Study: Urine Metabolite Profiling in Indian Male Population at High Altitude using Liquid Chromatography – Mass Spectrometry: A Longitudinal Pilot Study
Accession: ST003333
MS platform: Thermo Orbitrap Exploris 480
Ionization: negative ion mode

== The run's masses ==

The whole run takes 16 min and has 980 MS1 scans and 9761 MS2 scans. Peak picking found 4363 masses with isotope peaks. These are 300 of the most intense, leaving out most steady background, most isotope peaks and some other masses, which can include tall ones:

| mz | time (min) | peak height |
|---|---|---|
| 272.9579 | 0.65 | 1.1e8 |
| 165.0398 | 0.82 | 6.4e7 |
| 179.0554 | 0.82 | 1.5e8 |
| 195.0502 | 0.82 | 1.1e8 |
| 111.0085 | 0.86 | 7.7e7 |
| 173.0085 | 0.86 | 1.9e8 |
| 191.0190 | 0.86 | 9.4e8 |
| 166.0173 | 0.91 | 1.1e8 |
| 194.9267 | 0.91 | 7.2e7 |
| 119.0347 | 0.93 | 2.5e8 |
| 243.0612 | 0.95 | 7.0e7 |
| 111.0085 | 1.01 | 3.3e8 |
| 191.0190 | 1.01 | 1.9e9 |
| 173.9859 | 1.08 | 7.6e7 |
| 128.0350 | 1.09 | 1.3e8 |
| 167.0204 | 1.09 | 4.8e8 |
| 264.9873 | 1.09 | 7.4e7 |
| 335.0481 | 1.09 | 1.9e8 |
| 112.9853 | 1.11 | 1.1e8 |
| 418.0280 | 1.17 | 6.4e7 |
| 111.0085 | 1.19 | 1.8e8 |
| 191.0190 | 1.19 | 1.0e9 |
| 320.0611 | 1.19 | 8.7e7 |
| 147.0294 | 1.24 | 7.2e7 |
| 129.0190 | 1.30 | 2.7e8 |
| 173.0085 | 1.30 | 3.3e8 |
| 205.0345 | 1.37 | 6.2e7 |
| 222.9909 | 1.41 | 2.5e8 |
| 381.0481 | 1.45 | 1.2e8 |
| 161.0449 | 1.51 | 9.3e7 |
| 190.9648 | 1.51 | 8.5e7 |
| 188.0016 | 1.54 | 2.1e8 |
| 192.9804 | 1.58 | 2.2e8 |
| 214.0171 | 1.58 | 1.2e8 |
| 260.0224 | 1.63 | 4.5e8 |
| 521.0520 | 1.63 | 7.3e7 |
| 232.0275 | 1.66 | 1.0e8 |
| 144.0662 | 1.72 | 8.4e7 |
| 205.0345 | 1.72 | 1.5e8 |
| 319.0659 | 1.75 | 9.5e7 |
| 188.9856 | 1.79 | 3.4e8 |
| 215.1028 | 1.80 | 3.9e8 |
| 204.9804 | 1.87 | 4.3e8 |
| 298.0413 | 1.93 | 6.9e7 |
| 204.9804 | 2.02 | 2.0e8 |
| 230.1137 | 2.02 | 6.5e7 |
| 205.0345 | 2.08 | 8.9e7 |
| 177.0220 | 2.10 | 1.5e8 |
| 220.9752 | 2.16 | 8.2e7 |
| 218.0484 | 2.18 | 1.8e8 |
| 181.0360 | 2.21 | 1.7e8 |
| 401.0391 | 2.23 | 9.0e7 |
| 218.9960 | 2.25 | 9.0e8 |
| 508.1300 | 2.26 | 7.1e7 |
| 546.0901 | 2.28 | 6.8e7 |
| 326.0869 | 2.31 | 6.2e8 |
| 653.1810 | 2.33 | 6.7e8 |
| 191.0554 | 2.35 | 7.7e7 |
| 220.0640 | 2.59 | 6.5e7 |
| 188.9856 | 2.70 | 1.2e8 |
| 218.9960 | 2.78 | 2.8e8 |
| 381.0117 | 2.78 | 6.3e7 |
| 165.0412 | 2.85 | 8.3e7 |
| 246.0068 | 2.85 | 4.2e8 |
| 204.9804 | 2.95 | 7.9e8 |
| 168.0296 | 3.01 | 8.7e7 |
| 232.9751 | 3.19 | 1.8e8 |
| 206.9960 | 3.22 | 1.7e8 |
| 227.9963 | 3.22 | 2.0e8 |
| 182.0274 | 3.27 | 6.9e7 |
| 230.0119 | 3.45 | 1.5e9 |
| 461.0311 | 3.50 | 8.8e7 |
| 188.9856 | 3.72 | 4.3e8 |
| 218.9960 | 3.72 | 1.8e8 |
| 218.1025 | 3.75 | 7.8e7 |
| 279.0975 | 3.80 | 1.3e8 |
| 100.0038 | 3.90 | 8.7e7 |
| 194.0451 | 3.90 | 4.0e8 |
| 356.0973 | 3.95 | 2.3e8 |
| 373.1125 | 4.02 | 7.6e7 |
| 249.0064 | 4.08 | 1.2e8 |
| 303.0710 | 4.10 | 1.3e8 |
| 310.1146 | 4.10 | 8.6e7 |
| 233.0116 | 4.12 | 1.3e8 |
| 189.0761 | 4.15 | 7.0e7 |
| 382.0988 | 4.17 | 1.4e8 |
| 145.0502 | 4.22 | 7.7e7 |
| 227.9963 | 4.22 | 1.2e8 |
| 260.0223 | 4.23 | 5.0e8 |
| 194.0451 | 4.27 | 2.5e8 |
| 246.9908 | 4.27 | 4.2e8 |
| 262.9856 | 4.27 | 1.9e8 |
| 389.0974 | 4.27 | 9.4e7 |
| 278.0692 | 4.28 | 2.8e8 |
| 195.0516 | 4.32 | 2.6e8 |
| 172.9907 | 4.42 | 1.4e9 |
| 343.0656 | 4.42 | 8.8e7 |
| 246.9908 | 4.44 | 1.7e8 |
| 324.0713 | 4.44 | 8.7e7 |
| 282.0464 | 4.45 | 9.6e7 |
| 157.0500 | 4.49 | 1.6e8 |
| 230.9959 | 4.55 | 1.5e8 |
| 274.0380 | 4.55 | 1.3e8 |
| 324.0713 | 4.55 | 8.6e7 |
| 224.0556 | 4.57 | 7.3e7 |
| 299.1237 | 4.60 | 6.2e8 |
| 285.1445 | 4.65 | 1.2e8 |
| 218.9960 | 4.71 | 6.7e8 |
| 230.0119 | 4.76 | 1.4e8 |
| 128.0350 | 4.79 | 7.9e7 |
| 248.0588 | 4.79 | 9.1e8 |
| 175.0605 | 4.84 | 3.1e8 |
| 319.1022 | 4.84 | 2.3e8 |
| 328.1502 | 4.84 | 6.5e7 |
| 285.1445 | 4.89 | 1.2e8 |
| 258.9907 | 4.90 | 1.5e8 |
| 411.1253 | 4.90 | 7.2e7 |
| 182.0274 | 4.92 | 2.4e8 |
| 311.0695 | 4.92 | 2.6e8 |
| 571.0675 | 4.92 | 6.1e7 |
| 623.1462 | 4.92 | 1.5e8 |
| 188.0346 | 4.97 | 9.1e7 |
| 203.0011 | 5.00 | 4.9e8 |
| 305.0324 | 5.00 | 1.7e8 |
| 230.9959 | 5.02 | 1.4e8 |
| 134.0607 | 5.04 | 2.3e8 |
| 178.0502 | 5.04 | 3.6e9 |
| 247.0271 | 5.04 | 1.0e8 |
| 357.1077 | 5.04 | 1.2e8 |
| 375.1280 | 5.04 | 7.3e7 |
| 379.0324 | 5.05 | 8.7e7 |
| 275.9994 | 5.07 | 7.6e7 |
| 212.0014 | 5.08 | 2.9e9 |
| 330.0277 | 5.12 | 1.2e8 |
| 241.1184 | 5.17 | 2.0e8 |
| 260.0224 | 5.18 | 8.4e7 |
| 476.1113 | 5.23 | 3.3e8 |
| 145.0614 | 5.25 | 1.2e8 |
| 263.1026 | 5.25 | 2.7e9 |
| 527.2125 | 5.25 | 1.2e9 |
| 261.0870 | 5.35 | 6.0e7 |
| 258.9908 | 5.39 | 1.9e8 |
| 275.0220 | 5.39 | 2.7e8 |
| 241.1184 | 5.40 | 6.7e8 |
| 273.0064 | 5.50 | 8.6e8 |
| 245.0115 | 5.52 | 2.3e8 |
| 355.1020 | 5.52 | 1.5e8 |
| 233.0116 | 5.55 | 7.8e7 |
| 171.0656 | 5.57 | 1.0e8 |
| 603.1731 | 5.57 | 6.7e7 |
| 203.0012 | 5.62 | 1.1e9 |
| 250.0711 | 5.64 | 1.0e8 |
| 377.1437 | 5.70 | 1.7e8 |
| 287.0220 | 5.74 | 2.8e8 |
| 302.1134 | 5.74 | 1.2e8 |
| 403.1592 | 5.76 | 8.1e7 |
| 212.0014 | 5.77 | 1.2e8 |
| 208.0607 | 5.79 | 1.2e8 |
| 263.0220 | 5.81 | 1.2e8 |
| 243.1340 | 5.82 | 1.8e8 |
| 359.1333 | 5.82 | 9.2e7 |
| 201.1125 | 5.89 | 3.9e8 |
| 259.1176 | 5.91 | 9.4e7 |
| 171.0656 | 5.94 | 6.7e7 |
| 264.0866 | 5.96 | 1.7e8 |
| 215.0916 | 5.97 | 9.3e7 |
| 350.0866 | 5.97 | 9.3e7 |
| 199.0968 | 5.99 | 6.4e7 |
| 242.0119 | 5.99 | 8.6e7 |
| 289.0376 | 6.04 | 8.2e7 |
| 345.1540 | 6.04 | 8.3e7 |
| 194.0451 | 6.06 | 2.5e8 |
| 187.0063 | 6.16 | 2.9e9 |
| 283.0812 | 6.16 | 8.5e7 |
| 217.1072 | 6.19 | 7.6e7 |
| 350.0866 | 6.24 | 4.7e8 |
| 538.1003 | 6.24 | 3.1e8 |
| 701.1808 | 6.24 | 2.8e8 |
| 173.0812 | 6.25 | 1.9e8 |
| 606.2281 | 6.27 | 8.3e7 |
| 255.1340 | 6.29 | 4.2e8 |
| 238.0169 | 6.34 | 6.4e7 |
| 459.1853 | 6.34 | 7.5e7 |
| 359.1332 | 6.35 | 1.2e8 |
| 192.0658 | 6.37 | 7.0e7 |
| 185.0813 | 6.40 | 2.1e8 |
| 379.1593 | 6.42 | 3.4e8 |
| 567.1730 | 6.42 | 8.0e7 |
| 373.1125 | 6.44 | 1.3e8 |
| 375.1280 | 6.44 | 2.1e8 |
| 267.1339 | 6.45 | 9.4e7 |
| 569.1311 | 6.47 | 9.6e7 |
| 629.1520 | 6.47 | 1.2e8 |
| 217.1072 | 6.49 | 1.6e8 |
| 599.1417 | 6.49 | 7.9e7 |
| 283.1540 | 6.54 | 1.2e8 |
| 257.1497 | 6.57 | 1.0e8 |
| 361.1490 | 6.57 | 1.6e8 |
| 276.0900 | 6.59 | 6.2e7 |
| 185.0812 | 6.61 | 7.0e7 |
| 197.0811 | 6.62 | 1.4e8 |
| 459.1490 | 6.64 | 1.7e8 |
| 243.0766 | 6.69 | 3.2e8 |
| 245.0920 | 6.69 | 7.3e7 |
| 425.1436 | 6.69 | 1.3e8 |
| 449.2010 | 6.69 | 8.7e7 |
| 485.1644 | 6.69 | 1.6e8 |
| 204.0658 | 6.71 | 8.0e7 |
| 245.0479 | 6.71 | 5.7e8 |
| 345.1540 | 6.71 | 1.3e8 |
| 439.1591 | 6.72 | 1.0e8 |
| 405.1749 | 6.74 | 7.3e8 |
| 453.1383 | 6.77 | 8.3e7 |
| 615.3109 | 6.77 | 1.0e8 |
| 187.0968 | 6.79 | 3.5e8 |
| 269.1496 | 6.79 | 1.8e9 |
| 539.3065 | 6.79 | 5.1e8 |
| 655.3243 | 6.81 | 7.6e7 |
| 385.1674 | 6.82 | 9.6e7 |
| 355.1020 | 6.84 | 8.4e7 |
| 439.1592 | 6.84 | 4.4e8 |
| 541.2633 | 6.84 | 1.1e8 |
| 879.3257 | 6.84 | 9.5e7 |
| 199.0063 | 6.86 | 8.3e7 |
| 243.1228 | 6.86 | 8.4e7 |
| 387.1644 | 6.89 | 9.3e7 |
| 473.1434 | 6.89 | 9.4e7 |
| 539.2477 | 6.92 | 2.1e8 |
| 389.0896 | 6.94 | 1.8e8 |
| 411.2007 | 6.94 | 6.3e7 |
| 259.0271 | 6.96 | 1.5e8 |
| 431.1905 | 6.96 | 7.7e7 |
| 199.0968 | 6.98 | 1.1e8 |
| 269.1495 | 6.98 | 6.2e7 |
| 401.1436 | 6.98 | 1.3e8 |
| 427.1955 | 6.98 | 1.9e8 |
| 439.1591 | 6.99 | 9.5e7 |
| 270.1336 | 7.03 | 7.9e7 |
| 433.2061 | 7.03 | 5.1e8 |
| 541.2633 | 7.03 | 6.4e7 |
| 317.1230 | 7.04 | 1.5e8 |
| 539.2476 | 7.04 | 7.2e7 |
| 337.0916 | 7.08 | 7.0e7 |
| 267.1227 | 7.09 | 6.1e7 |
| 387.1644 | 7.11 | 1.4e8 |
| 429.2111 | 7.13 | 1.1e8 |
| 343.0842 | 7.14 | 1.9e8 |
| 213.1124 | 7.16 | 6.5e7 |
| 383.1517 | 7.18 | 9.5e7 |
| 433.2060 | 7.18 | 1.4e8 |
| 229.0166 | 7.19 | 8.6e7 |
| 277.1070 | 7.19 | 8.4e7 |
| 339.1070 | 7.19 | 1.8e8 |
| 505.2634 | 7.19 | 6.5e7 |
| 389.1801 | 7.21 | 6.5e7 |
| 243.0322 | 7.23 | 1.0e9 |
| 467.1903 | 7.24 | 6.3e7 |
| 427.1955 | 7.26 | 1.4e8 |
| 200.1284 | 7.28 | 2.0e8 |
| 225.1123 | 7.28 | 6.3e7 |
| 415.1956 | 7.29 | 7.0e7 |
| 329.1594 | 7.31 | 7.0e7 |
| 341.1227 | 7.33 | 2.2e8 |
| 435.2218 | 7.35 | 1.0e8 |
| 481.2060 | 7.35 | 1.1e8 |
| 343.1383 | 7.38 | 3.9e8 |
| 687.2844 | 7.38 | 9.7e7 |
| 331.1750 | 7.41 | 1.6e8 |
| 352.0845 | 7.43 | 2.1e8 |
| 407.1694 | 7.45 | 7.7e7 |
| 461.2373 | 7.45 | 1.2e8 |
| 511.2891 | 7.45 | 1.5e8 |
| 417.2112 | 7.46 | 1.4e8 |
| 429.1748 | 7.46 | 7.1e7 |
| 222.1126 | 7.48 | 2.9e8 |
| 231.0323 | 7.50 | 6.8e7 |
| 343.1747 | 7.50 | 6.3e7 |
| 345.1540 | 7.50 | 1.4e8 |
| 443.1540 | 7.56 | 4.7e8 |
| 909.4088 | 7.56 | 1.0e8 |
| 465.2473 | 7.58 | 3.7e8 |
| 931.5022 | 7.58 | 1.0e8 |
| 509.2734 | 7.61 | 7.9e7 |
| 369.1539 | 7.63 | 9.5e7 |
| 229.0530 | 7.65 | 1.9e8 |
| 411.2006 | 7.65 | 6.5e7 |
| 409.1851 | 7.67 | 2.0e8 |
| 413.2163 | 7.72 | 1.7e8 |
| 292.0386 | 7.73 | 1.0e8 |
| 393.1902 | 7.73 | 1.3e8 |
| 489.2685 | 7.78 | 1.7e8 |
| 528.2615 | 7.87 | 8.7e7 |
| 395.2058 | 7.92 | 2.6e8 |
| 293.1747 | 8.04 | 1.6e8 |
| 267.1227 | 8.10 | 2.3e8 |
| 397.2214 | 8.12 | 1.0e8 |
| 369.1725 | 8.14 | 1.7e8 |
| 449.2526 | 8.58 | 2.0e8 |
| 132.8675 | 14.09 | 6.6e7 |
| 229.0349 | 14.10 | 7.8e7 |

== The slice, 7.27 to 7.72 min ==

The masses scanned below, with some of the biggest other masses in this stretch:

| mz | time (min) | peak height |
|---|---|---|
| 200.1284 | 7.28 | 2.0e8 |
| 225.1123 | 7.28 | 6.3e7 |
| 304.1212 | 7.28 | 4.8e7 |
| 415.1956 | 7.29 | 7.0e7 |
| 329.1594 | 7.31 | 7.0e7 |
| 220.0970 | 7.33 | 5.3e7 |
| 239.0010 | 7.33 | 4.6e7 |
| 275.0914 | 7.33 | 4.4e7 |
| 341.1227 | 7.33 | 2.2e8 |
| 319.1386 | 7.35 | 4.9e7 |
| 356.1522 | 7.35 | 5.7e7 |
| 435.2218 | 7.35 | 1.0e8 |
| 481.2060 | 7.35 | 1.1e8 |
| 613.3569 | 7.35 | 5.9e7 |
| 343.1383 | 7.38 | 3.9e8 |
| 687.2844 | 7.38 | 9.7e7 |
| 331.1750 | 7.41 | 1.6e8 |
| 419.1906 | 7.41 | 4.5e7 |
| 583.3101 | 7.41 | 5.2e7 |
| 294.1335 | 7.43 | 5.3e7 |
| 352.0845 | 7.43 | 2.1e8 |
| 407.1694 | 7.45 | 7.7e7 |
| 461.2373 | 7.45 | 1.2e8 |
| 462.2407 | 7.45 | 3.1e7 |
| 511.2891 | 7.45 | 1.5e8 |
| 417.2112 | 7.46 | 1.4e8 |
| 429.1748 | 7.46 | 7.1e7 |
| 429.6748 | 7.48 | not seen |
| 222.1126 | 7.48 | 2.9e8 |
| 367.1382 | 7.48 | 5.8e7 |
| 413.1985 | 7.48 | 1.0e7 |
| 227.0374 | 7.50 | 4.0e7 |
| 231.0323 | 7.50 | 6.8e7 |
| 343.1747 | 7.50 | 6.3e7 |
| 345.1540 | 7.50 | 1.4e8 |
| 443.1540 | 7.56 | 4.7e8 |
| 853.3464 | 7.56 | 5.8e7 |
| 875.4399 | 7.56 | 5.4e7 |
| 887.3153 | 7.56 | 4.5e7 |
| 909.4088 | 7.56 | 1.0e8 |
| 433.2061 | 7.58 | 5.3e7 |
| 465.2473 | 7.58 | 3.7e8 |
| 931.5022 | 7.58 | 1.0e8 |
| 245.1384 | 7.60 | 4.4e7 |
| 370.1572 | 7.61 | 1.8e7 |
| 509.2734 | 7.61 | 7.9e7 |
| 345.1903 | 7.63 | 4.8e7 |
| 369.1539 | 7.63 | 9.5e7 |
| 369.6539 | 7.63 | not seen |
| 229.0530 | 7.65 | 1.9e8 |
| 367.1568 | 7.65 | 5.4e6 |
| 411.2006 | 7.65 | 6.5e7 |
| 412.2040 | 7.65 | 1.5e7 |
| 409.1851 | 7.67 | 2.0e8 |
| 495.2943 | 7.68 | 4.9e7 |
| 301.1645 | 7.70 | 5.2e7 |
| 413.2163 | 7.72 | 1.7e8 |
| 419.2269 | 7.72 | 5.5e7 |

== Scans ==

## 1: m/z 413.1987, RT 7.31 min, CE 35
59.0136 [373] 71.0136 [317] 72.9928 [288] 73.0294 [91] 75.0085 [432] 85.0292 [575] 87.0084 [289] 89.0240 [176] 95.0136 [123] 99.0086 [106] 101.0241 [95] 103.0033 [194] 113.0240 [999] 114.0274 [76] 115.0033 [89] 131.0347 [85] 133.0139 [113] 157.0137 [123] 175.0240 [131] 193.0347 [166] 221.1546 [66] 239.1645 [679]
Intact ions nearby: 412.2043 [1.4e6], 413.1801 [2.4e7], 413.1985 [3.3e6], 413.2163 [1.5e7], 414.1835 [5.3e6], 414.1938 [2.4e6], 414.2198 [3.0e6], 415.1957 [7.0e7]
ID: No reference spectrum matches. Ranked ion formulas (unconfirmed): C21H33O6S-, score 0.88. Top candidate: [M-H]- of C21H34O6S. Under C21H33O6S-: peaks explained: 239.1645 C14H23O3-, 221.1546 C14H21O2-, 175.0240 C6H7O6-, 157.0137 C6H5O5-, 133.0139 C4H5O5-, 131.0347 C5H7O4-, 115.0033 C4H3O4-, 113.0240 C5H5O3-, 103.0033 C3H3O4-, 101.0241 C4H5O3-, 99.0086 C4H3O3-, 95.0136 C5H3O2-, 89.0240 C3H5O3-, 87.0084 C3H3O3-, 85.0292 C4H5O2-, 75.0085 C2H3O3-, 73.0294 C3H5O2-, 72.9928 C2HO3-, 71.0136 C3H3O2-, 59.0136 C2H3O2-. The spectrum may be mixed.

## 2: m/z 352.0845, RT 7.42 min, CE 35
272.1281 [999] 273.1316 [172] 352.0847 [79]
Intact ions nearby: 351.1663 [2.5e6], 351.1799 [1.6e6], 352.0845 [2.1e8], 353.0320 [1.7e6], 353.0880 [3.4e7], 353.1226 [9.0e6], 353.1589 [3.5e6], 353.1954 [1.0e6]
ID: C16H18NO6S-; most likely C16H19NO6S as [M-H]-. No structure assigned. (p = 0.79).
Assigned peaks:
272.1281 = C16H18NO3- (SO3 lost)
352.0847 = precursor

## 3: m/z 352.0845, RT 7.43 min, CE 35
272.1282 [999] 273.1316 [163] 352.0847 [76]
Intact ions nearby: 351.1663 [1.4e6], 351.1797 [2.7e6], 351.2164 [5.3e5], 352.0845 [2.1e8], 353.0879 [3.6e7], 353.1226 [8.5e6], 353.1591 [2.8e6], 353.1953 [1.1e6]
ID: C16H18NO6S-; most likely C16H19NO6S as [M-H]-. No structure assigned. (p = 0.79).
Assigned peaks:
272.1282 = C16H18NO3- (SO3 lost)
352.0847 = precursor

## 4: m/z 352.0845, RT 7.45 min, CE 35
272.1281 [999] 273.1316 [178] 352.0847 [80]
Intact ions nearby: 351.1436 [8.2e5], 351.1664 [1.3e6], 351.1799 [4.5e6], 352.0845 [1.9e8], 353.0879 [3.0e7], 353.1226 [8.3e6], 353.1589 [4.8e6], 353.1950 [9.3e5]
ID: C16H18NO6S-; most likely C16H19NO6S as [M-H]-. No structure assigned. (p = 0.79).
Assigned peaks:
272.1281 = C16H18NO3- (SO3 lost)
352.0847 = precursor

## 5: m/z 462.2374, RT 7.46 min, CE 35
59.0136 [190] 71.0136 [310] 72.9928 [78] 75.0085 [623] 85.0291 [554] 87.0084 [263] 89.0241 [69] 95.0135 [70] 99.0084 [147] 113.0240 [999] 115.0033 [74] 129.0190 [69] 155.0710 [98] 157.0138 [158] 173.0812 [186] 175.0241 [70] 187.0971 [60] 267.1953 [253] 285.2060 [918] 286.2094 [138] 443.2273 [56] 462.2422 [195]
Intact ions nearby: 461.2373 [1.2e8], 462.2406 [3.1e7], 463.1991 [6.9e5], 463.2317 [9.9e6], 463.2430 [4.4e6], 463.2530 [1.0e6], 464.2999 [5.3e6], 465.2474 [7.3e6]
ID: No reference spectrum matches. Ranked ion formulas (unconfirmed): C18H42NO8P2-, score 0.36. Fragments with one fitting formula: 173.0812 C8H13O4-, 157.0138 C6H5O5-, 155.0710 C8H11O3-, 129.0190 C5H5O4-, 115.0033 C4H3O4-, 113.0240 C5H5O3-, 99.0084 C4H3O3-, 95.0135 C5H3O2-, 89.0241 C3H5O3-, 87.0084 C3H3O3-, 85.0291 C4H5O2-, 75.0085 C2H3O3-, 72.9928 C2HO3-, 71.0136 C3H3O2-, 59.0136 C2H3O2-.

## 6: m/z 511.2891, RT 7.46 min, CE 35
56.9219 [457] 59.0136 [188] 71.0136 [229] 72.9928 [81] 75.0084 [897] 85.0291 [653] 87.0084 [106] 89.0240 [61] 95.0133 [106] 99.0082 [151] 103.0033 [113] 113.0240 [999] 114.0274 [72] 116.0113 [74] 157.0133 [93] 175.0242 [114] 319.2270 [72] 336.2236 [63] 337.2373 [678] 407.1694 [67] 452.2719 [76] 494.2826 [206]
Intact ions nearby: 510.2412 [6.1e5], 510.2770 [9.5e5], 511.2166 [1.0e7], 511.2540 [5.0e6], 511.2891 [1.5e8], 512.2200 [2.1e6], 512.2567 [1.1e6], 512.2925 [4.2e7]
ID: C27H43O9-; most likely C27H44O9 as [M-H]-. No structure assigned. (p = 0.76).
Candidates for C27H44O9 [M-H]-, with the chance of each:
0.09 CC12CCC(O)CC1CCC1C2CCC2(C)C(C(CO)OC3OC(C(=O)O)C(O)C(O)C3O)CCC12
0.03 CC(O)C1CCC2C3CC(OC4OC(C(=O)O)C(O)C(O)C4O)C4CC(O)CCC4(C)C3CCC12C
0.88 none of these
Assigned peaks:
59.0136 = C2H3O2-
71.0136 = C3H3O2-
72.9928 = C2HO3-
75.0084 = C2H3O3-
85.0291 = C4H5O2-
87.0084 = C3H3O3-
89.0240 = C3H5O3-
95.0133 = C5H3O2-
99.0082 = C4H3O3-
103.0033 = C3H3O4-
113.0240 = C5H5O3-
157.0133 = C6H5O5-
175.0242 = C6H7O6-
319.2270 = C20H31O3- (C7H12O6 lost)
337.2373 = C20H33O4- (C7H10O5 lost)

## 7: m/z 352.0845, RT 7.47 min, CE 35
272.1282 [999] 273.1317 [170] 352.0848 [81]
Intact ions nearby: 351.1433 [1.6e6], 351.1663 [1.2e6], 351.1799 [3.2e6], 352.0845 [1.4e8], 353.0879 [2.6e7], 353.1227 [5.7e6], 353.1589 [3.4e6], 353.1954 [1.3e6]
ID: C16H18NO6S-; most likely C16H19NO6S as [M-H]-. No structure assigned. (p = 0.79).
Assigned peaks:
272.1282 = C16H18NO3- (SO3 lost)
352.0848 = precursor

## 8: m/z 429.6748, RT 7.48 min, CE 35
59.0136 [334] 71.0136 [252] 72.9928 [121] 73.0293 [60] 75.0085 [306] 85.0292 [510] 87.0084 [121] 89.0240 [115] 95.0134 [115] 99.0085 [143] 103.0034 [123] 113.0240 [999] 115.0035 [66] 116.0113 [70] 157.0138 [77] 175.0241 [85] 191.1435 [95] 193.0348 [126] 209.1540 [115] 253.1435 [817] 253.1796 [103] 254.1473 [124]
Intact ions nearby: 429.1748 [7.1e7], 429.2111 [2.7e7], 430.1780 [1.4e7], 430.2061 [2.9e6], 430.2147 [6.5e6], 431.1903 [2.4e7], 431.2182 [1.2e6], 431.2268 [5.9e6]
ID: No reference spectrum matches. No confident formula. Fragments with one fitting formula: 157.0138 C6H5O5-, 115.0035 C4H3O4-, 113.0240 C5H5O3-, 103.0034 C3H3O4-, 99.0085 C4H3O3-, 95.0134 C5H3O2-, 89.0240 C3H5O3-, 87.0084 C3H3O3-, 85.0292 C4H5O2-, 75.0085 C2H3O3-, 73.0293 C3H5O2-, 72.9928 C2HO3-, 71.0136 C3H3O2-, 59.0136 C2H3O2-.

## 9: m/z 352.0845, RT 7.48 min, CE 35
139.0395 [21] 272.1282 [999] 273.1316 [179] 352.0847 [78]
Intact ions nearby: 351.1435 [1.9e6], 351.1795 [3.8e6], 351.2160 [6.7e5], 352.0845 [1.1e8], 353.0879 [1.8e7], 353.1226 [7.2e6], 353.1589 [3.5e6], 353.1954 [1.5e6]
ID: C16H18NO6S-; most likely C16H19NO6S as [M-H]-. No structure assigned. (p = 0.79).
Assigned peaks:
272.1282 = C16H18NO3- (SO3 lost)
352.0847 = precursor

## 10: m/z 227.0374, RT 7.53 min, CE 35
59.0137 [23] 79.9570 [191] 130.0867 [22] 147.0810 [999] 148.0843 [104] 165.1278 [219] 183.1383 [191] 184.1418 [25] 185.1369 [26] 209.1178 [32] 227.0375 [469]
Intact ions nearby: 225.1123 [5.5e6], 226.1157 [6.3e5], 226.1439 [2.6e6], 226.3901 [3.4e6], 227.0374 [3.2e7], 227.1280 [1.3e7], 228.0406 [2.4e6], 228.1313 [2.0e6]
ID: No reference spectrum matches. Ranked ion formulas (unconfirmed): C10H11O4S-, score 0.91. Top candidate: [M-H]- of C10H12O4S. Mass differences fit SO3 to 147.0810.

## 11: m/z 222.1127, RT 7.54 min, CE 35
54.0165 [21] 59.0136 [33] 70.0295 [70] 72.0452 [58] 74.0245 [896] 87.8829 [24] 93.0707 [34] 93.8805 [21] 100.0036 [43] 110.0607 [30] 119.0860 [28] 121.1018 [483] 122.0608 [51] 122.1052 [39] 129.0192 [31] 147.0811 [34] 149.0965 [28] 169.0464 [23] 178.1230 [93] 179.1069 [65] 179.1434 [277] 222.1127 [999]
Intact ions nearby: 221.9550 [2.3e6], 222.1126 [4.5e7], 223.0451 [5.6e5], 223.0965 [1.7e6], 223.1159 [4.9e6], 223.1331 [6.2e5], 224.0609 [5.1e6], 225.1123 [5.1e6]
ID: Tentatively the lipid FA 10:3 amide of glycine (C12H17NO3, [M-H]-). (p = 0.57).
Assigned peaks:
70.0295 = C3H4NO- (C9H12O2 lost)
72.0452 = C3H6NO- (C9H10O2 lost)
74.0245 = C2H4NO2- (C10H12O lost)
100.0036 = C3H2NO3- (C9H14 lost)
121.1018 = C9H13- (C3H3NO3 lost)
122.0608 = C7H8NO- (C5H8O2 lost)
178.1230 = C11H16NO- (CO2 lost)
179.1069 = C11H15O2- (HNCO lost)
222.1127 = precursor

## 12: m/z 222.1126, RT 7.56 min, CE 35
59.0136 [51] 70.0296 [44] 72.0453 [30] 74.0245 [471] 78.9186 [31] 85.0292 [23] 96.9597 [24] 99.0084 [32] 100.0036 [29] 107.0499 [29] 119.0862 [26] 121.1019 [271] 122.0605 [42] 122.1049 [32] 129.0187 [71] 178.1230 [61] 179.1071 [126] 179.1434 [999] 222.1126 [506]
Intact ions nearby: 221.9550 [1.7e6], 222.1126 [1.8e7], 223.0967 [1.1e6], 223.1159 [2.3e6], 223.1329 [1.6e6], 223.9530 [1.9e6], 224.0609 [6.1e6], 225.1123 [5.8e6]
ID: Composition C12H16NO3-; not identified further.

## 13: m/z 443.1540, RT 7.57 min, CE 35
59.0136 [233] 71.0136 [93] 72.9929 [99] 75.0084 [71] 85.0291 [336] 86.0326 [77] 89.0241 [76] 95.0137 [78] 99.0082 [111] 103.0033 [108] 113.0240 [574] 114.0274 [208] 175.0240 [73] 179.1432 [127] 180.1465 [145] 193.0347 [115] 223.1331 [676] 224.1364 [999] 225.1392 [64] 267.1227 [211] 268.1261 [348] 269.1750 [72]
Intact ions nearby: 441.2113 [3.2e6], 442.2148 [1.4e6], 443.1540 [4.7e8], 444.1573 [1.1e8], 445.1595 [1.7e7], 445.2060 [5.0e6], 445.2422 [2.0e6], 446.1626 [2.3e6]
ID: C20H27O11-; most likely C20H28O11 as [M-H]-. No structure assigned. (p = 0.98).
Candidates for C20H28O11 [M-H]-, with the chance of each:
0.10 CC12CCC(C(=O)OC3OC(C(=O)O)C(O)C(O)C3O)C(CCC(=O)O)C1CCC2=O
0.03 CCCCCc1oc(CCC(=O)OC2OC(C(=O)O)C(O)C(O)C2O)c(C(=O)O)c1C (in silico)
0.87 none of these
Assigned peaks:
59.0136 = C2H3O2-
71.0136 = C3H3O2-
72.9929 = C2HO3-
75.0084 = C2H3O3-
85.0291 = C4H5O2-
89.0241 = C3H5O3-
95.0137 = C5H3O2-
99.0082 = C4H3O3-
103.0033 = C3H3O4-
113.0240 = C5H5O3-
175.0240 = C6H7O6-
179.1432 = C12H19O-
193.0347 = C6H9O7-
223.1331 = C13H19O3-
267.1227 = C14H19O5- (C6H8O6 lost)

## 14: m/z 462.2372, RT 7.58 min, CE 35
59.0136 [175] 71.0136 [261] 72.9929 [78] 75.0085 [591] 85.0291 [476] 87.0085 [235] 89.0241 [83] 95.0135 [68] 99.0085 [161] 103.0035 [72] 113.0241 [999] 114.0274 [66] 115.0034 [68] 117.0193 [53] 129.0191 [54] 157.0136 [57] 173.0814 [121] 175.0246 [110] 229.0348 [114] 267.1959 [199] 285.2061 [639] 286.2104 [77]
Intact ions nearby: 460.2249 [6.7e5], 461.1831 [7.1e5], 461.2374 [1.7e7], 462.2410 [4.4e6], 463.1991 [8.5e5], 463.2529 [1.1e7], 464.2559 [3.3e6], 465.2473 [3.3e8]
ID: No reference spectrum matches. Ranked ion formulas (unconfirmed): C18H42NO8P2-, score 0.56. Under C18H42NO8P2-: peaks explained: 285.2061 C16H29O4-, 267.1959 C16H27O3-, 173.0814 C8H13O4-, 157.0136 C6H5O5-, 129.0191 C5H5O4-, 117.0193 C4H5O4-, 115.0034 C4H3O4-, 113.0241 C5H5O3-, 103.0035 C3H3O4-, 99.0085 C4H3O3-, 95.0135 C5H3O2-, 89.0241 C3H5O3-, 87.0085 C3H3O3-, 85.0291 C4H5O2-, 75.0085 C2H3O3-, 72.9929 C2HO3-, 71.0136 C3H3O2-, 59.0136 C2H3O2-.

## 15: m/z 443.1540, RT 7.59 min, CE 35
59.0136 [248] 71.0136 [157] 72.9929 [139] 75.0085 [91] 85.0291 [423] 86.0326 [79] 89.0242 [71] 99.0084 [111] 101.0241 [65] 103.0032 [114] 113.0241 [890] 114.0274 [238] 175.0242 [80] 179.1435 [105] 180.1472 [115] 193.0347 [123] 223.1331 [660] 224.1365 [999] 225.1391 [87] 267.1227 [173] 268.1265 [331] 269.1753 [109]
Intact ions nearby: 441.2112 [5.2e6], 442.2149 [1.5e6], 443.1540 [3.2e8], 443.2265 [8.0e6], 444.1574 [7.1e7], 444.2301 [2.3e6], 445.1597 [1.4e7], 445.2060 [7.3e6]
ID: C20H27O11-; most likely C20H28O11 as [M-H]-. No structure assigned. (p = 0.98).
Candidates for C20H28O11 [M-H]-, with the chance of each:
0.10 CC12CCC(C(=O)OC3OC(C(=O)O)C(O)C(O)C3O)C(CCC(=O)O)C1CCC2=O
0.03 CCCCCc1oc(CCC(=O)OC2OC(C(=O)O)C(O)C(O)C2O)c(C(=O)O)c1C (in silico)
0.87 none of these
Assigned peaks:
59.0136 = C2H3O2-
71.0136 = C3H3O2-
72.9929 = C2HO3-
75.0085 = C2H3O3-
85.0291 = C4H5O2-
89.0242 = C3H5O3-
99.0084 = C4H3O3-
101.0241 = C4H5O3-
103.0032 = C3H3O4-
113.0241 = C5H5O3-
175.0242 = C6H7O6-
179.1435 = C12H19O-
193.0347 = C6H9O7-
223.1331 = C13H19O3-
267.1227 = C14H19O5- (C6H8O6 lost)

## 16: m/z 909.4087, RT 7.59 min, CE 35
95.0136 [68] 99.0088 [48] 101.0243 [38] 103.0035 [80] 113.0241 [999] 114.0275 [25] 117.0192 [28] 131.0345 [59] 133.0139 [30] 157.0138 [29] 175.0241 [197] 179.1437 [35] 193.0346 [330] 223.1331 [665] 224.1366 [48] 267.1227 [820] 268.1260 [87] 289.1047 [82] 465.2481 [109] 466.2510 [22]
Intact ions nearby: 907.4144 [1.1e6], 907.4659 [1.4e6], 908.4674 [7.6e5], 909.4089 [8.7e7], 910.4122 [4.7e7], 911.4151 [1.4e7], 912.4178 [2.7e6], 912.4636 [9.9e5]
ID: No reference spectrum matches. No confident formula. Fragments with one fitting formula: 131.0345 C5H7O4-, 113.0241 C5H5O3-, 103.0035 C3H3O4-, 95.0136 C5H3O2-.

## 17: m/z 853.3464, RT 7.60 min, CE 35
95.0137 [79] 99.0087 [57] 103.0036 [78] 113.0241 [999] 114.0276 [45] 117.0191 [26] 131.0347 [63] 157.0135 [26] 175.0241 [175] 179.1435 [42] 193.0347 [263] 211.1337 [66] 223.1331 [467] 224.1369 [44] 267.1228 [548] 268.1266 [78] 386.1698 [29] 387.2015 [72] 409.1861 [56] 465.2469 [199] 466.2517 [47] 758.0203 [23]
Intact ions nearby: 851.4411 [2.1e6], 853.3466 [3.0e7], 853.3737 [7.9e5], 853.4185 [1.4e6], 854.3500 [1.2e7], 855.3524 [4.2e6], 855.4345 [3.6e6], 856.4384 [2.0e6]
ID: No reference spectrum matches. No confident formula. Fragments with one fitting formula: 131.0347 C5H7O4-, 113.0241 C5H5O3-, 103.0036 C3H3O4-, 99.0087 C4H3O3-, 95.0137 C5H3O2-.

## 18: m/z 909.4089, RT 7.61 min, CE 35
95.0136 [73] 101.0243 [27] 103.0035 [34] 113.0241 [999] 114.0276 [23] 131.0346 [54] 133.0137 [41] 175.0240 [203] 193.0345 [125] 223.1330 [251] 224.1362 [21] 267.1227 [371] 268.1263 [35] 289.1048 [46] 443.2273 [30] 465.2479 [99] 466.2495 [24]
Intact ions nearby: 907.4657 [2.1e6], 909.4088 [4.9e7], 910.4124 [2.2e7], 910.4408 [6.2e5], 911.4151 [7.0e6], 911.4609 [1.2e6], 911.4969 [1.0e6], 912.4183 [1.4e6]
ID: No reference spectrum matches. No confident formula. Fragments with one fitting formula: 131.0346 C5H7O4-, 113.0241 C5H5O3-, 95.0136 C5H3O2-.

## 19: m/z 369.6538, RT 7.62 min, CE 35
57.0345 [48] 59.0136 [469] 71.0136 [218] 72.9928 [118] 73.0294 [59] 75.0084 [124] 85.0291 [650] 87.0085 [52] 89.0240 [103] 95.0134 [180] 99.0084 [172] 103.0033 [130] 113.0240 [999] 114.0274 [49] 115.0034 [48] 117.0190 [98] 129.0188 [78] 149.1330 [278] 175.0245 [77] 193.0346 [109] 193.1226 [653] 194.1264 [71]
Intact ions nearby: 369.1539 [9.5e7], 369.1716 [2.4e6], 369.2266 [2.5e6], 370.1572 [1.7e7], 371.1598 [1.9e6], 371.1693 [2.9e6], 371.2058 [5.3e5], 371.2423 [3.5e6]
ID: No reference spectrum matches. No confident formula. Fragments with one fitting formula: 149.1330 C11H17-, 129.0188 C5H5O4-, 117.0190 C4H5O4-, 113.0240 C5H5O3-, 103.0033 C3H3O4-, 99.0084 C4H3O3-, 95.0134 C5H3O2-, 89.0240 C3H5O3-, 87.0085 C3H3O3-, 85.0291 C4H5O2-, 75.0084 C2H3O3-, 73.0294 C3H5O2-, 72.9928 C2HO3-, 71.0136 C3H3O2-, 59.0136 C2H3O2-.

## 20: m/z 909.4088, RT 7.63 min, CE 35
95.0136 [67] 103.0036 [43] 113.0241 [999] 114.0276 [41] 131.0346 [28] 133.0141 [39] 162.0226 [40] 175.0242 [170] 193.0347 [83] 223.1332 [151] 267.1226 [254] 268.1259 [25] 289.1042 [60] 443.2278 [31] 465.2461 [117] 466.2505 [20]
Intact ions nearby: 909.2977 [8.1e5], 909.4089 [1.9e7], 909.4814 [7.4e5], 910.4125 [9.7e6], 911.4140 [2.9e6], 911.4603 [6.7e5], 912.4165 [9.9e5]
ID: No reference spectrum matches. No confident formula. Fragments with one fitting formula: 113.0241 C5H5O3-, 95.0136 C5H3O2-.

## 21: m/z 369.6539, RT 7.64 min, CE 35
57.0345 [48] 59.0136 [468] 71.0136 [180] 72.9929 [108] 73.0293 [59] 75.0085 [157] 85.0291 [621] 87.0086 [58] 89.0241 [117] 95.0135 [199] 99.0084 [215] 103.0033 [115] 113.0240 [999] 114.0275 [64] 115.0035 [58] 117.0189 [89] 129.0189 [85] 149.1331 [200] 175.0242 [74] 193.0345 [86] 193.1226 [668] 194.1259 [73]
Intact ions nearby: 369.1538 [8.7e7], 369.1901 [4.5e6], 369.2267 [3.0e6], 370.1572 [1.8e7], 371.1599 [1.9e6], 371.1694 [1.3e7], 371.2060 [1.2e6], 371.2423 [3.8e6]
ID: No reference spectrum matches. No confident formula. Fragments with one fitting formula: 149.1331 C11H17-, 129.0189 C5H5O4-, 117.0189 C4H5O4-, 115.0035 C4H3O4-, 113.0240 C5H5O3-, 103.0033 C3H3O4-, 99.0084 C4H3O3-, 95.0135 C5H3O2-, 89.0241 C3H5O3-, 87.0086 C3H3O3-, 85.0291 C4H5O2-, 75.0085 C2H3O3-, 73.0293 C3H5O2-, 72.9929 C2HO3-, 71.0136 C3H3O2-, 59.0136 C2H3O2-.

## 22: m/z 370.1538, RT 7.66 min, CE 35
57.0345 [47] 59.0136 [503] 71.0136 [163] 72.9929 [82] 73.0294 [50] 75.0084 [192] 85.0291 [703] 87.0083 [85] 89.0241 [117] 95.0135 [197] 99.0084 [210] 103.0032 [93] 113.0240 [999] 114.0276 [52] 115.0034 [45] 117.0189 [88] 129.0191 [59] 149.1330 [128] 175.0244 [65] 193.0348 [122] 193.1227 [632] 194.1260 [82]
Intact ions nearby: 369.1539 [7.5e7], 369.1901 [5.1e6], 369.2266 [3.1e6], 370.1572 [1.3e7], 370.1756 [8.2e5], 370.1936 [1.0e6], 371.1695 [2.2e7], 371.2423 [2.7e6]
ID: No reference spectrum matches. Ranked ion formulas (unconfirmed): C14H30NO6P2-, score 0.46. Fragments with one fitting formula: 149.1330 C11H17-, 129.0191 C5H5O4-, 117.0189 C4H5O4-, 113.0240 C5H5O3-, 103.0032 C3H3O4-, 99.0084 C4H3O3-, 95.0135 C5H3O2-, 89.0241 C3H5O3-, 87.0083 C3H3O3-, 85.0291 C4H5O2-, 75.0084 C2H3O3-, 72.9929 C2HO3-, 71.0136 C3H3O2-, 59.0136 C2H3O2-.

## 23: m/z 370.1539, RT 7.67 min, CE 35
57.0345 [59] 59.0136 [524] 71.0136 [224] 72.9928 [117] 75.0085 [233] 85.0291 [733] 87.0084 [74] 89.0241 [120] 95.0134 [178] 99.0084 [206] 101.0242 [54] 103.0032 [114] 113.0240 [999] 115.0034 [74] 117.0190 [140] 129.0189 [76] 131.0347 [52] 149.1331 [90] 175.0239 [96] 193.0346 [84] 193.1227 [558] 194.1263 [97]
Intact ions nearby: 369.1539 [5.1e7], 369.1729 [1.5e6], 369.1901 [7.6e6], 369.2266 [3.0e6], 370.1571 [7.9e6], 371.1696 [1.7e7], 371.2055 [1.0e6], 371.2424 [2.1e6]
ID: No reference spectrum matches. Ranked ion formulas (unconfirmed): C14H30NO6P2-, score 0.47. Fragments with one fitting formula: 149.1331 C11H17-, 131.0347 C5H7O4-, 129.0189 C5H5O4-, 117.0190 C4H5O4-, 115.0034 C4H3O4-, 113.0240 C5H5O3-, 103.0032 C3H3O4-, 101.0242 C4H5O3-, 99.0084 C4H3O3-, 95.0134 C5H3O2-, 89.0241 C3H5O3-, 87.0084 C3H3O3-, 85.0291 C4H5O2-, 75.0085 C2H3O3-, 72.9928 C2HO3-, 71.0136 C3H3O2-, 59.0136 C2H3O2-, 57.0345 C3H5O-.

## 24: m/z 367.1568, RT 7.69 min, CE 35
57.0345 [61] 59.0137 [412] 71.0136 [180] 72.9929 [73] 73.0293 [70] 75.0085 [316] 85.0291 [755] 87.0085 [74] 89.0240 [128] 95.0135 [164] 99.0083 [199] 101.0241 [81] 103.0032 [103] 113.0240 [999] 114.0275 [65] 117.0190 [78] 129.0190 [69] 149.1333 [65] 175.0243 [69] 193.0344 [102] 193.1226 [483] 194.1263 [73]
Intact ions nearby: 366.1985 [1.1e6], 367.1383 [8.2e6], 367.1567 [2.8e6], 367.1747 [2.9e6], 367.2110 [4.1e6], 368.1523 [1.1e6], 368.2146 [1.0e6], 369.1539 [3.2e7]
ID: Tentatively dehydroepiandrosterone sulfate, CC12CCC3C(CC=C4CC(OS(=O)(=O)O)CCC43C)C1CCC2=O (C19H28O5S, [M-H]-). (p = 0.66) Class: Steroids and steroid derivatives. A better scan would help confirm this. The spectrum may be mixed.
Candidates for C19H28O5S [M-H]-, with the chance of each:
0.66 dehydroepiandrosterone sulfate, CC12CCC3C(CC=C4CC(OS(=O)(=O)O)CCC43C)C1CCC2=O
0.05 CC1CC2C(CC=C3CC(OS(=O)(=O)O)CCC32C)C2CCC(=O)C12
0.03 CC12CCCCC1=CCC1C2CCC2(COS(=O)(=O)O)C(=O)CCC12
0.26 none of these
Assigned peaks:
57.0345 = C3H5O-
59.0137 = C2H3O2-
71.0136 = C3H3O2-
72.9929 = C2HO3-
73.0293 = C3H5O2-
75.0085 = C2H3O3-
85.0291 = C4H5O2-
87.0085 = C3H3O3-
89.0240 = C3H5O3-
95.0135 = C5H3O2-
99.0083 = C4H3O3-
101.0241 = C4H5O3-
103.0032 = C3H3O4-
113.0240 = C5H5O3-
117.0190 = C4H5O4-
129.0190 = C5H5O4-
149.1333 = C11H17-
193.1226 = C12H17O2- (C7H10O3S lost)

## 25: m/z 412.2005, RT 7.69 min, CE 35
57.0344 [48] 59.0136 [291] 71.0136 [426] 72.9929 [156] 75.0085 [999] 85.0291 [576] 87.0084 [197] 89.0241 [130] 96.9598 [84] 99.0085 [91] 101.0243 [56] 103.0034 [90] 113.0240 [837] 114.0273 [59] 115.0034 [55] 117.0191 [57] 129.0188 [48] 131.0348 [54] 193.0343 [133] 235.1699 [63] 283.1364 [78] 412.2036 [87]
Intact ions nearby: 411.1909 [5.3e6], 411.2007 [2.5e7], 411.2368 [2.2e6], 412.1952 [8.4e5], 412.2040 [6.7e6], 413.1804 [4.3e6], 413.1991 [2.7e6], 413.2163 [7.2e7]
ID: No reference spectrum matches. Ranked ion formulas (unconfirmed): C17H34NO8S-, score 0.57. Under C17H34NO8S-: peaks explained: 283.1364 C15H23O3S-, 235.1699 C15H23O2-, 193.0343 C6H9O7-, 131.0348 C5H7O4-, 129.0188 C5H5O4-, 117.0191 C4H5O4-, 115.0034 C4H3O4-, 113.0240 C5H5O3-, 103.0034 C3H3O4-, 101.0243 C4H5O3-, 99.0085 C4H3O3-, 96.9598 HO4S-, 89.0241 C3H5O3-, 87.0084 C3H3O3-, 85.0291 C4H5O2-, 75.0085 C2H3O3-, 72.9929 C2HO3-, 71.0136 C3H3O2-, 59.0136 C2H3O2-, 57.0344 C3H5O-.

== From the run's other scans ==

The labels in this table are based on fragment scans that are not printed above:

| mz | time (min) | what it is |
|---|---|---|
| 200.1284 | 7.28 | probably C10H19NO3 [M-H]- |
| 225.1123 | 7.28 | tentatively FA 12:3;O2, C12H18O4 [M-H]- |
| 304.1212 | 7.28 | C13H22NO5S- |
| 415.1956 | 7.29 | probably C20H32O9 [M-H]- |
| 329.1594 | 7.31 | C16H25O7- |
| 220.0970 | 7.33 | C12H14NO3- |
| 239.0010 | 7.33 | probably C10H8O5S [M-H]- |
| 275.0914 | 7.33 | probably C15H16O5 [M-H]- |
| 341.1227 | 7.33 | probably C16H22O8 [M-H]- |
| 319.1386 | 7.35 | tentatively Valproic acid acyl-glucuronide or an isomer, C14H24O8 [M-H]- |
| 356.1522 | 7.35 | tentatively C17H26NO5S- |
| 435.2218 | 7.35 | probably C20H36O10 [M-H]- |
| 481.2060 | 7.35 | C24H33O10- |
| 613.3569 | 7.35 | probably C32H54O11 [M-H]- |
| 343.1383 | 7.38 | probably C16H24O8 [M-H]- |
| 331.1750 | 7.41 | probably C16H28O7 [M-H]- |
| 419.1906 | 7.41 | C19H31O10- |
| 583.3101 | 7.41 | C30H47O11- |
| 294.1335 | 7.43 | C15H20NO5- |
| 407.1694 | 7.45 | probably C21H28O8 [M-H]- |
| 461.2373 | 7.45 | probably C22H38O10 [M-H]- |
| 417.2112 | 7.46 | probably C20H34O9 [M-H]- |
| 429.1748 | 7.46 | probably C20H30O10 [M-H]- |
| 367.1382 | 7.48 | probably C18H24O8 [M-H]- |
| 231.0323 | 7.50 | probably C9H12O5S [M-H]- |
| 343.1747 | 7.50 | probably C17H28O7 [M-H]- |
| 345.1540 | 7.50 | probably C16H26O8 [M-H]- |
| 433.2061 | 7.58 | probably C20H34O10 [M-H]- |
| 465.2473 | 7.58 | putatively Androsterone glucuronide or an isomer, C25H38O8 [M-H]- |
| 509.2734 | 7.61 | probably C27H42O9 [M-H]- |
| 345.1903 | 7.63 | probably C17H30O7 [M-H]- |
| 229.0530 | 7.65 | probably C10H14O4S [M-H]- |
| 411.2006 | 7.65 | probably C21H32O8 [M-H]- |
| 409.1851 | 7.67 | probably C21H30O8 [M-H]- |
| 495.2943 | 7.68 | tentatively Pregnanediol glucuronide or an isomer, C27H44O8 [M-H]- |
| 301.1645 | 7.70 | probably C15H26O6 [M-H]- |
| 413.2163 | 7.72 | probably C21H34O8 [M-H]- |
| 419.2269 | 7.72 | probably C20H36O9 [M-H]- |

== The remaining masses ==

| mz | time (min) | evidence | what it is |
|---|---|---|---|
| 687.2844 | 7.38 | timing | probably [2M-H]- of the molecule that gives 343.1383 (C16H24O8) |
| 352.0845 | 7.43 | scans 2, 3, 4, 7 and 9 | probably C16H19NO6S [M-H]- |
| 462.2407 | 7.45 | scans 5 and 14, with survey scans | probably an isotope peak of 461.2373 |
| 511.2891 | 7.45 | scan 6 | probably C27H44O9 [M-H]- |
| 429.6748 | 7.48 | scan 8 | unlabelled |
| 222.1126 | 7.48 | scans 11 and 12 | tentatively FA 10:3 amide of glycine, C12H17NO3 [M-H]- |
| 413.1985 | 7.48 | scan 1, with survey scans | probably an isotope peak of 411.2007 |
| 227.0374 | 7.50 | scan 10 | unlabelled |
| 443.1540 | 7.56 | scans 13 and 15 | probably C20H28O11 [M-H]- |
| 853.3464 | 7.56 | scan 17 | unlabelled |
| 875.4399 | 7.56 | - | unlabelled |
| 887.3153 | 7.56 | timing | probably [2M-H]- of the molecule that gives 443.1540 (C20H28O11) |
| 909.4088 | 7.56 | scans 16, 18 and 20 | unlabelled |
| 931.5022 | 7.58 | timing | probably [2M-H]- of the molecule that gives 465.2473 (putatively Androsterone glucuronide or an isomer) |
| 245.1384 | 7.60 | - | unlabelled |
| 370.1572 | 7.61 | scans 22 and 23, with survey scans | probably an isotope peak of 369.1539 |
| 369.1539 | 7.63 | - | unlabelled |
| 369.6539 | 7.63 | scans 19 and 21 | unlabelled |
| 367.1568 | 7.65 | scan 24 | tentatively dehydroepiandrosterone sulfate, C19H28O5S [M-H]- (the spectrum may be mixed) |
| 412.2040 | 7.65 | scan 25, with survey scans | probably an isotope peak of 411.2006 |

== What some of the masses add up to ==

- At 7.38 min, 2 masses probably come from one molecule, C16H24O8: 343.1383 [M-H]- and 687.2844 [2M-H]-.
- At 7.56 min, 2 masses probably come from one molecule, C20H28O11: 443.1540 [M-H]- and 887.3153 [2M-H]-.
- At 7.58 min, 2 masses probably come from one molecule, putatively Androsterone glucuronide or an isomer (C25H38O8): 465.2473 [M-H]- and 931.5022 [2M-H]-.